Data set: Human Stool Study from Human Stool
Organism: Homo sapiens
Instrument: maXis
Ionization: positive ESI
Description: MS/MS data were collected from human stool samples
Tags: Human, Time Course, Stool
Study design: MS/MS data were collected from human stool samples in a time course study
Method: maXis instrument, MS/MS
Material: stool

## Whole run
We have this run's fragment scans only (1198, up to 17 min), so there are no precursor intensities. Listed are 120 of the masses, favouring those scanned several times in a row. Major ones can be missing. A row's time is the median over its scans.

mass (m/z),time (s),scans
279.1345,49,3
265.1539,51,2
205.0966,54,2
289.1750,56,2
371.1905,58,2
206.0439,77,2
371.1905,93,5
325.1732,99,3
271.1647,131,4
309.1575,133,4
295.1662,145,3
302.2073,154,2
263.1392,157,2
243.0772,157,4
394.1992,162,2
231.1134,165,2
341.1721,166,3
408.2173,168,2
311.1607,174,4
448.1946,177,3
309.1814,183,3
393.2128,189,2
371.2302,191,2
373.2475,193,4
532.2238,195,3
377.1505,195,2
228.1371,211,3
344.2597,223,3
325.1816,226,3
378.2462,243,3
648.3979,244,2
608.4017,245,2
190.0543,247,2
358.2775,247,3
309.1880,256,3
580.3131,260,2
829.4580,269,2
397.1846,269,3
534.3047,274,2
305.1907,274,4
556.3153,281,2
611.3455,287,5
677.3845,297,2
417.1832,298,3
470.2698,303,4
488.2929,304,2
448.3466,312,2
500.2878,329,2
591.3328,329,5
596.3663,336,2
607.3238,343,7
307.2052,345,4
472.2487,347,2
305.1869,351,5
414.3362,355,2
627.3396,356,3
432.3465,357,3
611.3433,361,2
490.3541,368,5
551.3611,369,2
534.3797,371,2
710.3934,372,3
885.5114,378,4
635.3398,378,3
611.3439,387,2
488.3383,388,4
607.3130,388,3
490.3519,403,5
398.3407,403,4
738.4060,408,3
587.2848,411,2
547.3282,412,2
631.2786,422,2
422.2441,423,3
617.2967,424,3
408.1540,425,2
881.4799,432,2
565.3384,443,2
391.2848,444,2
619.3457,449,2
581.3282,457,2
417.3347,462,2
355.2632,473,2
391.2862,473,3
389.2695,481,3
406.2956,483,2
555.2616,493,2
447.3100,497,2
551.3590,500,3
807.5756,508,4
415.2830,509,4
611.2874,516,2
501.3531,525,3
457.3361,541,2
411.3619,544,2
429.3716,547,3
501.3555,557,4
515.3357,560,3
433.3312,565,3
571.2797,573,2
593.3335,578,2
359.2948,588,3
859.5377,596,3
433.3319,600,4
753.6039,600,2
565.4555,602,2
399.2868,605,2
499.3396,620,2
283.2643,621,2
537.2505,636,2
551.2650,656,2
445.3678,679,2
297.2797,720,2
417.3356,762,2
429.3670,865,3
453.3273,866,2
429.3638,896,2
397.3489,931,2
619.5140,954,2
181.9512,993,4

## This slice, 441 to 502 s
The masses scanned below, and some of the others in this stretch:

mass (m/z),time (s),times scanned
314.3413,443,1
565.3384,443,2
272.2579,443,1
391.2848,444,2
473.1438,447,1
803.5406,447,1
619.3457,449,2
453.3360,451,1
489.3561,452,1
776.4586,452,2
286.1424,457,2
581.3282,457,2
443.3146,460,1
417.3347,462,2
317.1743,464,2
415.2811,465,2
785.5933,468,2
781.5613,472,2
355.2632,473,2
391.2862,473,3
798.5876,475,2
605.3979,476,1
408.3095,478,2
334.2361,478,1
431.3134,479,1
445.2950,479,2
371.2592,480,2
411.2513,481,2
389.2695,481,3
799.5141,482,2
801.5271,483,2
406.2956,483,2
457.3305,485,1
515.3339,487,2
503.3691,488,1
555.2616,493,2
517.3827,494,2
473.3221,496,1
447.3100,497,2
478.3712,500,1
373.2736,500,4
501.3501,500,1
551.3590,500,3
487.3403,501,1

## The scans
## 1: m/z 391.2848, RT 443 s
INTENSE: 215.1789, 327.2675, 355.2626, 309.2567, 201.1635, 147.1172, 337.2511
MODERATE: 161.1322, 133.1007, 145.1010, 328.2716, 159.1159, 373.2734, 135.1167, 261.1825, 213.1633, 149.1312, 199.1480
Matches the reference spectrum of 12-Ketolithocholic acid. Formula C24H38O4, ion [M+H]+, structure CC(CCC(=O)O)C1CCC2C3CCC4CC(O)CCC4(C)C3CC(=O)C12C. Belongs to Lipids and lipid-like molecules / Steroids and steroid derivatives.
Peak assignments: 373.2734 = C24H37O3+ (loss of H2O); 355.2626 = C24H35O2+ (loss of 2 H2O); 337.2511 = C24H33O+ (loss of 3 H2O); 327.2675 = C23H35O+ (loss of CH2O2 + H2O); 309.2567 = C23H33+; 261.1825 = C17H25O2+; 215.1789 = C16H23+; 213.1633 = C16H21+; 201.1635 = C15H21+; 199.1480 = C15H19+; 161.1322 = C12H17+; 159.1159 = C12H15+; 149.1312 = C11H17+; 147.1172 = C11H15+; 145.1010 = C11H13+; 135.1167 = C10H15+; 133.1007 = C10H13+

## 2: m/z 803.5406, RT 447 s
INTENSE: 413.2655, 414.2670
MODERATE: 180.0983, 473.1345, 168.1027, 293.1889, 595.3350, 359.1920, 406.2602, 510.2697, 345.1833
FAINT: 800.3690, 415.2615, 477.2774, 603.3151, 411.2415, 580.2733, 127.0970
Elutes with scan 1, and together they fit one molecule, C24H38O4, as [M+H]+ there and [2M+Na]+ here. That would make the ion C48H76NaO8+.

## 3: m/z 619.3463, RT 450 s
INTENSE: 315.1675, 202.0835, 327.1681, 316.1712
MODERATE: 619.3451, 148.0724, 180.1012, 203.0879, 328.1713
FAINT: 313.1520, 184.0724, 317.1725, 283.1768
[M+Na]+ of C33H48N4O6, probably Stercobilinogen, CCC1C(=O)NC(Cc2[nH]c(Cc3[nH]c(CC4NC(=O)C(C)C4CC)c(C)c3CCC(=O)O)c(CCC(=O)O)c2C)C1C. (p = 0.76).
Peak assignments: 619.3451 = C33H48N4NaO6+ (precursor); 202.0835 = C10H13NNaO2+; 180.1012 = C10H14NO2+
Possible structures for C33H48N4O6 [M+Na]+ (probability): Stercobilinogen, CCC1C(=O)NC(Cc2[nH]c(Cc3[nH]c(CC4NC(=O)C(C)C4CC)c(C)c3CCC(=O)O)c(CCC(=O)O)c2C)C1C (0.76); something else (0.24)

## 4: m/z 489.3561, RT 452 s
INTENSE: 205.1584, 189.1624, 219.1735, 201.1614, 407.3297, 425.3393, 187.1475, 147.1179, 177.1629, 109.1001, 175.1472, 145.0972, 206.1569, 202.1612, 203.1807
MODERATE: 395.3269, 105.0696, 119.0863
C30H48O5, [M+H]+: euscaphic acid or an isomer (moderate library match). CC1CCC2(C(=O)O)CCC3(C)C(=CCC4C5(C)CC(O)C(O)C(C)(C)C5CCC43C)C2C1(C)O The spectrum does not separate it from arjunic acid (CC1(C)CCC2(C(=O)O)CCC3(C)C(=CCC4C5(C)CC(O)C(O)C(C)(C)C5CCC43C)C2C1O). Class: Lipids and lipid-like molecules / Prenol lipids.
Peak assignments: 425.3393 = C29H45O2+ (loss of CH2O2 + H2O); 407.3297 = C29H43O+; 219.1735 = C15H23O+; 205.1584 = C14H21O+; 189.1624 = C14H21+; 187.1475 = C14H19+; 177.1629 = C13H21+; 175.1472 = C13H19+; 119.0863 = C9H11+; 109.1001 = C8H13+; 105.0696 = C8H9+

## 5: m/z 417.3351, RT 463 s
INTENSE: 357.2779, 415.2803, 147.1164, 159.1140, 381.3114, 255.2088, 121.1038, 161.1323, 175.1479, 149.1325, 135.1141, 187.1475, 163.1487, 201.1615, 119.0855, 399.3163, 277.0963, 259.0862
Ion formula C27H45O3+; adduct and structure open. Much of the strong signal is not assigned to this ion.

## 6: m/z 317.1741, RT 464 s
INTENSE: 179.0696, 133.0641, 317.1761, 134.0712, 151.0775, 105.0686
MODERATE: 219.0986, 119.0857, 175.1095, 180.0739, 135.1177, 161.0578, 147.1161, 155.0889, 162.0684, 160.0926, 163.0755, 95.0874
Ion formula C19H25O4+; adduct and structure open. (p = 0.99).
Peak assignments: 317.1761 = C19H25O4+ (precursor); 179.0696 = C10H11O3+; 163.0755 = C10H11O2+; 147.1161 = C11H15+; 135.1177 = C10H15+; 134.0712 = C9H10O+•; 133.0641 = C9H9O+; 119.0857 = C9H11+; 105.0686 = C8H9+

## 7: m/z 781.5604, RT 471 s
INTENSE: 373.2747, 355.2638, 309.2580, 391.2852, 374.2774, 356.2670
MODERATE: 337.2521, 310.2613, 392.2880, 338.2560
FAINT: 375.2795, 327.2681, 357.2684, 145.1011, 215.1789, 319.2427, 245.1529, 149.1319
Ion formula C48H77O8+; adduct and structure open. (p = 1.00). Likely class: Steroids and steroid derivatives.
Peak assignments: 391.2852 = C24H39O4+; 373.2747 = C24H37O3+; 355.2638 = C24H35O2+; 337.2521 = C24H33O+; 309.2580 = C23H33+

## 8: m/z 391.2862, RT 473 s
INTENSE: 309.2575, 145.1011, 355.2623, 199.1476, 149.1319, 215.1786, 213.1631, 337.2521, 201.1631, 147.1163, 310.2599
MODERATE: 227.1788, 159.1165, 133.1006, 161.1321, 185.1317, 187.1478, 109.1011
12-Ketolithocholic acid, C24H38O4, [M+H]+, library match (level 2). SMILES CC(CCC(=O)O)C1CCC2C3CCC4CC(O)CCC4(C)C3CC(=O)C12C. Compound class: Lipids and lipid-like molecules > Steroids and steroid derivatives.
Peak assignments: 355.2623 = C24H35O2+ (loss of 2 H2O); 337.2521 = C24H33O+ (loss of 3 H2O); 309.2575 = C23H33+; 227.1788 = C17H23+; 215.1786 = C16H23+; 213.1631 = C16H21+; 201.1631 = C15H21+; 199.1476 = C15H19+; 187.1478 = C14H19+; 185.1317 = C14H17+; 161.1321 = C12H17+; 159.1165 = C12H15+; 149.1319 = C11H17+; 147.1163 = C11H15+; 145.1011 = C11H13+; 133.1006 = C10H13+; 109.1011 = C8H13+

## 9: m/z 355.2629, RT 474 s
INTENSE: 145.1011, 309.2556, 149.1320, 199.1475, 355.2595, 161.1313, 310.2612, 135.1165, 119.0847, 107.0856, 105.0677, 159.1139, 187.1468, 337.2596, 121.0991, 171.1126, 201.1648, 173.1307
Elutes with scan 8, and the two masses fit one molecule, C24H38O4, as [M+H]+ there and [M+H-2H2O]+ here. So this ion is probably C24H35O2+.
Peak assignments: 355.2595 = C24H35O2+ (precursor); 309.2556 = C23H33+ (loss of CH2O2); 201.1648 = C15H21+; 199.1475 = C15H19+; 187.1468 = C14H19+; 161.1313 = C12H17+; 149.1320 = C11H17+; 145.1011 = C11H13+; 135.1165 = C10H15+; 119.0847 = C9H11+; 107.0856 = C8H11+

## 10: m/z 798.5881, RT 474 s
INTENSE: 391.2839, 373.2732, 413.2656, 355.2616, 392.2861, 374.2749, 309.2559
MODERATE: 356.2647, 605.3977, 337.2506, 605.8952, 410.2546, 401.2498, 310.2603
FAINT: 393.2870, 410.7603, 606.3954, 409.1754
Elutes with scan 8, and the two masses fit one molecule, C24H38O4, as [M+H]+ there and [2M+NH4]+ here. Tentatively 12-Ketolithocholic acid, CC(CCC(=O)O)C1CCC2C3CCC4CC(O)CCC4(C)C3CC(=O)C12C (C24H38O4, [2M+NH4]+). (p = 0.52). Likely class: Steroids and steroid derivatives. This ion alone may not settle the call.
Peak assignments: 413.2656 = C26H37O4+; 410.2546 = C22H36NO6+; 391.2839 = C24H39O4+; 373.2732 = C24H37O3+; 355.2616 = C24H35O2+; 337.2506 = C24H33O+; 309.2559 = C23H33+

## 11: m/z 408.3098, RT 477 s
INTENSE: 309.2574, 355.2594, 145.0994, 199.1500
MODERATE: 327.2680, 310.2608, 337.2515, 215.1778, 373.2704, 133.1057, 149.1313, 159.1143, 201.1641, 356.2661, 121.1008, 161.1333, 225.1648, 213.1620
Appears at about the same time as scan 8, and together they fit one molecule, C24H38O4, as [M+H]+ there and [M+NH4]+ here. Tentatively 12-Ketolithocholic acid, CC(CCC(=O)O)C1CCC2C3CCC4CC(O)CCC4(C)C3CC(=O)C12C (C24H38O4, [M+NH4]+). (p = 0.55). Likely class: Steroids and steroid derivatives.
Peak assignments: 373.2704 = C24H37O3+ (loss of H2O + NH3); 337.2515 = C24H33O+; 327.2680 = C23H35O+; 309.2574 = C23H33+; 215.1778 = C16H23+; 213.1620 = C16H21+; 201.1641 = C15H21+; 161.1333 = C12H17+; 149.1313 = C11H17+; 121.1008 = C9H13+
Possible structures for C24H38O4 [M+NH4]+ (probability): 12-Ketolithocholic acid, CC(CCC(=O)O)C1CCC2C3CCC4CC(O)CCC4(C)C3CC(=O)C12C (0.55); 7beta-Hydroxy-12-oxo-5beta-cholan-24-oic Acid, CC(CCC(=O)O)C1CCC2C3C(O)CC4CCCCC4(C)C3CC(=O)C12C (0.07); 3a,7k-chenodeoxy-cholic-acid, CC(CCC(=O)O)C1CCC2C3C(=O)CC4CC(O)CCC4(C)C3CCC12C (0.06); something else (0.32)

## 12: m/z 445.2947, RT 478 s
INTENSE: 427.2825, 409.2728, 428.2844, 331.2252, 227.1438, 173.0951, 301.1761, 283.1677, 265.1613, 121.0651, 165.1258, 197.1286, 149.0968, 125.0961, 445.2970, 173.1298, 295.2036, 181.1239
Ion formula C27H41O5+; adduct and structure open. (p = 0.99).
Peak assignments: 445.2970 = C27H41O5+ (precursor); 427.2825 = C27H39O4+ (loss of H2O); 409.2728 = C27H37O3+ (loss of 2 H2O); 331.2252 = C21H31O3+; 295.2036 = C21H27O+; 283.1677 = C19H23O2+; 227.1438 = C16H19O+; 173.0951 = C12H13O+; 165.1258 = C11H17O+; 149.0968 = C10H13O+; 125.0961 = C8H13O+; 121.0651 = C8H9O+
Possible structures for C27H40O5 [M+H]+ (probability): CC1CCC2(OC1)OC1CC3C4=C(CC(=O)C3(C)C1C2C)C1(C)CC(O)C(O)CC1CC4 (0.32); something else (0.68)

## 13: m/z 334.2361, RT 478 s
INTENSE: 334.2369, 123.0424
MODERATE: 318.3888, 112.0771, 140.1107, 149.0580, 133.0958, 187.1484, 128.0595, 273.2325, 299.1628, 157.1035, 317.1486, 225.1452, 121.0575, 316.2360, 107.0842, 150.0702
Fragments with one fitting formula: 133.0958 C5H13N2O2+.

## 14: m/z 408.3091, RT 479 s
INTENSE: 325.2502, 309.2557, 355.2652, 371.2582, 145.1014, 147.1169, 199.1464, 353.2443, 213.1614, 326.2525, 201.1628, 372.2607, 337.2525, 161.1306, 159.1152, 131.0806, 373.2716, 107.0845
Appears at about the same time as scan 8, and the two masses fit one molecule, C24H38O4, as [M+H]+ there and [M+NH4]+ here. [M+NH4]+ of C24H38O4; probably 12-Ketolithocholic acid, CC(CCC(=O)O)C1CCC2C3CCC4CC(O)CCC4(C)C3CC(=O)C12C or a near isomer. Much of the strong signal is not assigned to this ion.

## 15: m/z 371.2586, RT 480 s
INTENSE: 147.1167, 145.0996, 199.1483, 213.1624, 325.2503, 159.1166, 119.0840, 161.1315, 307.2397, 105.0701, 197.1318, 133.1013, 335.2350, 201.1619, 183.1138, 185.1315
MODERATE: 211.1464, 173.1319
Ion formula C24H35O3+; adduct and structure open. (p = 1.00). Likely class: Steroids and steroid derivatives.
Peak assignments: 335.2350 = C24H31O+ (loss of 2 H2O); 325.2503 = C23H33O+ (loss of CH2O2); 307.2397 = C23H31+ (loss of CH2O2 + H2O); 213.1624 = C16H21+; 211.1464 = C16H19+; 201.1619 = C15H21+; 199.1483 = C15H19+; 197.1318 = C15H17+; 185.1315 = C14H17+; 173.1319 = C13H17+; 161.1315 = C12H17+; 159.1166 = C12H15+; 147.1167 = C11H15+; 133.1013 = C10H13+; 105.0701 = C8H9+

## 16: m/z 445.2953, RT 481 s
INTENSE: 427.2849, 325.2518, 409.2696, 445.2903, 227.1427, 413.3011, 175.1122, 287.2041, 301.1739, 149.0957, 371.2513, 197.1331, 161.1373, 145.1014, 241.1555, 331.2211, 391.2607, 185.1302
Likely formula C27H40O5 ([M+H]+, ion C27H41O5+). (p = 0.74).
Peak assignments: 445.2903 = C27H41O5+ (precursor); 427.2849 = C27H39O4+ (loss of H2O); 391.2607 = C27H35O2+ (loss of 3 H2O); 325.2518 = C23H33O+; 227.1427 = C16H19O+; 197.1331 = C15H17+; 175.1122 = C12H15O+; 149.0957 = C10H13O+; 145.1014 = C11H13+
Possible structures for C27H40O5 [M+H]+ (probability): CC1CCC2(OC1)OC1CC3C4=C(CC(=O)C3(C)C1C2C)C1(C)CC(O)C(O)CC1CC4 (0.14); Kammogenin, CC1CCC2(OC1)OC1CC3C4CC=C5CC(O)C(O)CC5(C)C4CC(=O)C3(C)C1C2C (0.09); something else (0.77)

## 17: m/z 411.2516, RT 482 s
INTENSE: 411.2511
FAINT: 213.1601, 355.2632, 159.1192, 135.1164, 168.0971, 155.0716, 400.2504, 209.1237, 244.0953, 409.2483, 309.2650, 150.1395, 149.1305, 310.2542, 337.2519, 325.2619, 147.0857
Ion formula C24H36NaO4+; adduct and structure open. This ion alone may not settle the call.

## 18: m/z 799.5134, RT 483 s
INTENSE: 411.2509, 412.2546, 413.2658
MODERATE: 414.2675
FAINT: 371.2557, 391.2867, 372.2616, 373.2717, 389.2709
Ion formula C48H72NaO8+; adduct and structure open. (p = 1.00) Likely class: Steroids and steroid derivatives.

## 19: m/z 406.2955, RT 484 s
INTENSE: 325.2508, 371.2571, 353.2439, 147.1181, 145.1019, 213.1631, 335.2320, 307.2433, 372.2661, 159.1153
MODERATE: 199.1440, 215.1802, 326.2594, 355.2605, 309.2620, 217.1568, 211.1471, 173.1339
Likely formula C24H36O4 ([M+NH4]+, ion C24H40NO4+). (p = 0.93). Likely class: Steroids and steroid derivatives.
Peak assignments: 372.2661 = C24H36O3+•; 371.2571 = C24H35O3+ (loss of H2O + NH3); 326.2594 = C23H34O+•; 325.2508 = C23H33O+; 307.2433 = C23H31+; 217.1568 = C15H21O+; 215.1802 = C16H23+; 213.1631 = C16H21+; 211.1471 = C16H19+; 159.1153 = C12H15+; 145.1019 = C11H13+
Possible structures for C24H36O4 [M+NH4]+ (probability): 3,12-Diketocholanic acid, CC(CCC(=O)O)C1CCC2C3CCC4CC(=O)CCC4(C)C3CC(=O)C12C (0.45); 3,7-Diketocholanic acid, CC(CCC(=O)O)C1CCC2C3C(=O)CC4CC(=O)CCC4(C)C3CCC12C (0.07); something else (0.48)

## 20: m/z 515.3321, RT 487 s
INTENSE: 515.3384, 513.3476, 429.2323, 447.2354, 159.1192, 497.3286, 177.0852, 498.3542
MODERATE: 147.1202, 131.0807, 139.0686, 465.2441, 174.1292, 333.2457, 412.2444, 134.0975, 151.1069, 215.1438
Fragments with one fitting formula: 151.1069 C5H15N2O3+, 131.0807 C5H11N2O2+.

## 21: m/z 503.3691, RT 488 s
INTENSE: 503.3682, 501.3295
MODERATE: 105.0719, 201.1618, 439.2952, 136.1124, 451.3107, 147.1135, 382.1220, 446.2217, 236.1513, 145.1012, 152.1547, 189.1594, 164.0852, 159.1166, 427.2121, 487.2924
Fragments with one fitting formula: 159.1166 C12H15+, 145.1012 C11H13+, 136.1124 C9H14N+.

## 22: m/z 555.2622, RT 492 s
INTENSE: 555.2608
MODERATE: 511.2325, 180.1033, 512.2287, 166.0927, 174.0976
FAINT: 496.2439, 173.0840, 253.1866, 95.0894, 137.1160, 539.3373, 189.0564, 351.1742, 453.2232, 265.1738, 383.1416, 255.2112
Not annotated.

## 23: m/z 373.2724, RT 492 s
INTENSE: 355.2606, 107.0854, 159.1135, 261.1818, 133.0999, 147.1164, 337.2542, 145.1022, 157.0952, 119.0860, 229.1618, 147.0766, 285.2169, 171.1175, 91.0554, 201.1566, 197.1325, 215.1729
Ion formula C24H37O3+; adduct and structure open.

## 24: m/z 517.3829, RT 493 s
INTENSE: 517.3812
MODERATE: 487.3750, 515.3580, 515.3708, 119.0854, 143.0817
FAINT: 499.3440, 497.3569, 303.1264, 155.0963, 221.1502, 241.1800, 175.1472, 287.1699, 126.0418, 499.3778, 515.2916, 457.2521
Fragments with one fitting formula: 119.0854 C9H11+.

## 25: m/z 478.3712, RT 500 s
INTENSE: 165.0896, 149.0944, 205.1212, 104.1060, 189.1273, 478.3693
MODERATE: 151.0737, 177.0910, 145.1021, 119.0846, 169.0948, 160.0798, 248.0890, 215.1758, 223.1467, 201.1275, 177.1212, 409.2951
Fragments with one fitting formula: 145.1021 C11H13+, 104.1060 C5H14NO+. Possible markers: 104.1060 (choline).

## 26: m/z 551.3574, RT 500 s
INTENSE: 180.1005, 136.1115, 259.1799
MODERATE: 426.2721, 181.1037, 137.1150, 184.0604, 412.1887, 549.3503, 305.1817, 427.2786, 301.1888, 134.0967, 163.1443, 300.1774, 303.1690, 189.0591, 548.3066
Fragments with one fitting formula: 136.1115 C9H14N+, 134.0967 C9H12N+.

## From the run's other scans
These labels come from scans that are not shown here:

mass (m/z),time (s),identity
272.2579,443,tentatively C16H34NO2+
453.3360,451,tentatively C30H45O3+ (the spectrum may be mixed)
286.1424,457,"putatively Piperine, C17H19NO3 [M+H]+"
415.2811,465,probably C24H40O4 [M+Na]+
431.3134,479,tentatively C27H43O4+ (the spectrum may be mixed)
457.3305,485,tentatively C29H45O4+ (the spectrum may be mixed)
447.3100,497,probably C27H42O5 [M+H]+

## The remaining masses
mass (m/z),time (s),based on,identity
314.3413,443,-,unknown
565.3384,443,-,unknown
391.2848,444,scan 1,"putatively 12-Ketolithocholic acid, C24H38O4 [M+H]+"
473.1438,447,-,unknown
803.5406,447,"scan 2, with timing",probably [2M+Na]+ of the molecule that gives 391.2848 (putatively 12-Ketolithocholic acid)
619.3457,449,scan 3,"likely Stercobilinogen, C33H48N4O6 [M+Na]+"
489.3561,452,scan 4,"tentatively euscaphic acid or an isomer, C30H48O5 [M+H]+"
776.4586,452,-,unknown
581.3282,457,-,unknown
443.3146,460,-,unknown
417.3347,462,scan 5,probably C27H45O3+ (the spectrum may be mixed)
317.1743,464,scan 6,C19H25O4+
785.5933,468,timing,probably [2M+H]+ of the molecule that gives 415.2811 (C24H40O4)
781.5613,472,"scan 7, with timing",probably [2M+H]+ of the molecule that gives 391.2862 (putatively 12-Ketolithocholic acid)
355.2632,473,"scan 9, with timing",probably [M+H-2H2O]+ of the molecule that gives 391.2862 (putatively 12-Ketolithocholic acid)
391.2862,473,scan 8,"putatively 12-Ketolithocholic acid, C24H38O4 [M+H]+"
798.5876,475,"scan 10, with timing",probably [2M+NH4]+ of the molecule that gives 391.2862 (putatively 12-Ketolithocholic acid)
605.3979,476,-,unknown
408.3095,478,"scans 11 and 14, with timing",probably [M+NH4]+ of the molecule that gives 391.2862 (putatively 12-Ketolithocholic acid)
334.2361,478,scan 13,unknown
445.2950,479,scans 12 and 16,probably C27H40O5 [M+H]+
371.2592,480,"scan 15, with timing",probably [M+H-H2O]+ of the molecule that gives 406.2956 (C24H36O4)
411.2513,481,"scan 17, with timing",probably [M+Na]+ of the molecule that gives 406.2956 (C24H36O4)
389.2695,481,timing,probably [M+H]+ of the molecule that gives 406.2956 (C24H36O4)
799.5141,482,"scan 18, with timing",probably [2M+Na]+ of the molecule that gives 406.2956 (C24H36O4)
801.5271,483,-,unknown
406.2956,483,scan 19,probably C24H36O4 [M+NH4]+
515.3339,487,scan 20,unknown
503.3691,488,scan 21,unknown
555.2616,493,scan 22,unknown
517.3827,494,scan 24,unknown
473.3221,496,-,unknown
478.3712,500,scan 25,unknown
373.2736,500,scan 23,probably C24H37O3+
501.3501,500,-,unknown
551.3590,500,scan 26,unknown
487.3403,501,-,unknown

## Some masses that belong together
- At 444 s, 2 masses probably come from one molecule, putatively 12-Ketolithocholic acid (C24H38O4): 391.2848 [M+H]+ and 803.5406 [2M+Na]+.
- At 465 s, 2 masses probably come from one molecule, C24H40O4: 415.2811 [M+Na]+ and 785.5933 [2M+H]+.
- At 473 s, 5 masses probably come from one molecule, putatively 12-Ketolithocholic acid (C24H38O4): 391.2862 [M+H]+, 408.3095 [M+NH4]+, 355.2632 [M+H-2H2O]+, 781.5613 [2M+H]+ and 798.5876 [2M+NH4]+.
- At 483 s, 5 masses probably come from one molecule, C24H36O4: 406.2956 [M+NH4]+, 389.2695 [M+H]+, 411.2513 [M+Na]+, 371.2592 [M+H-H2O]+ and 799.5141 [2M+Na]+.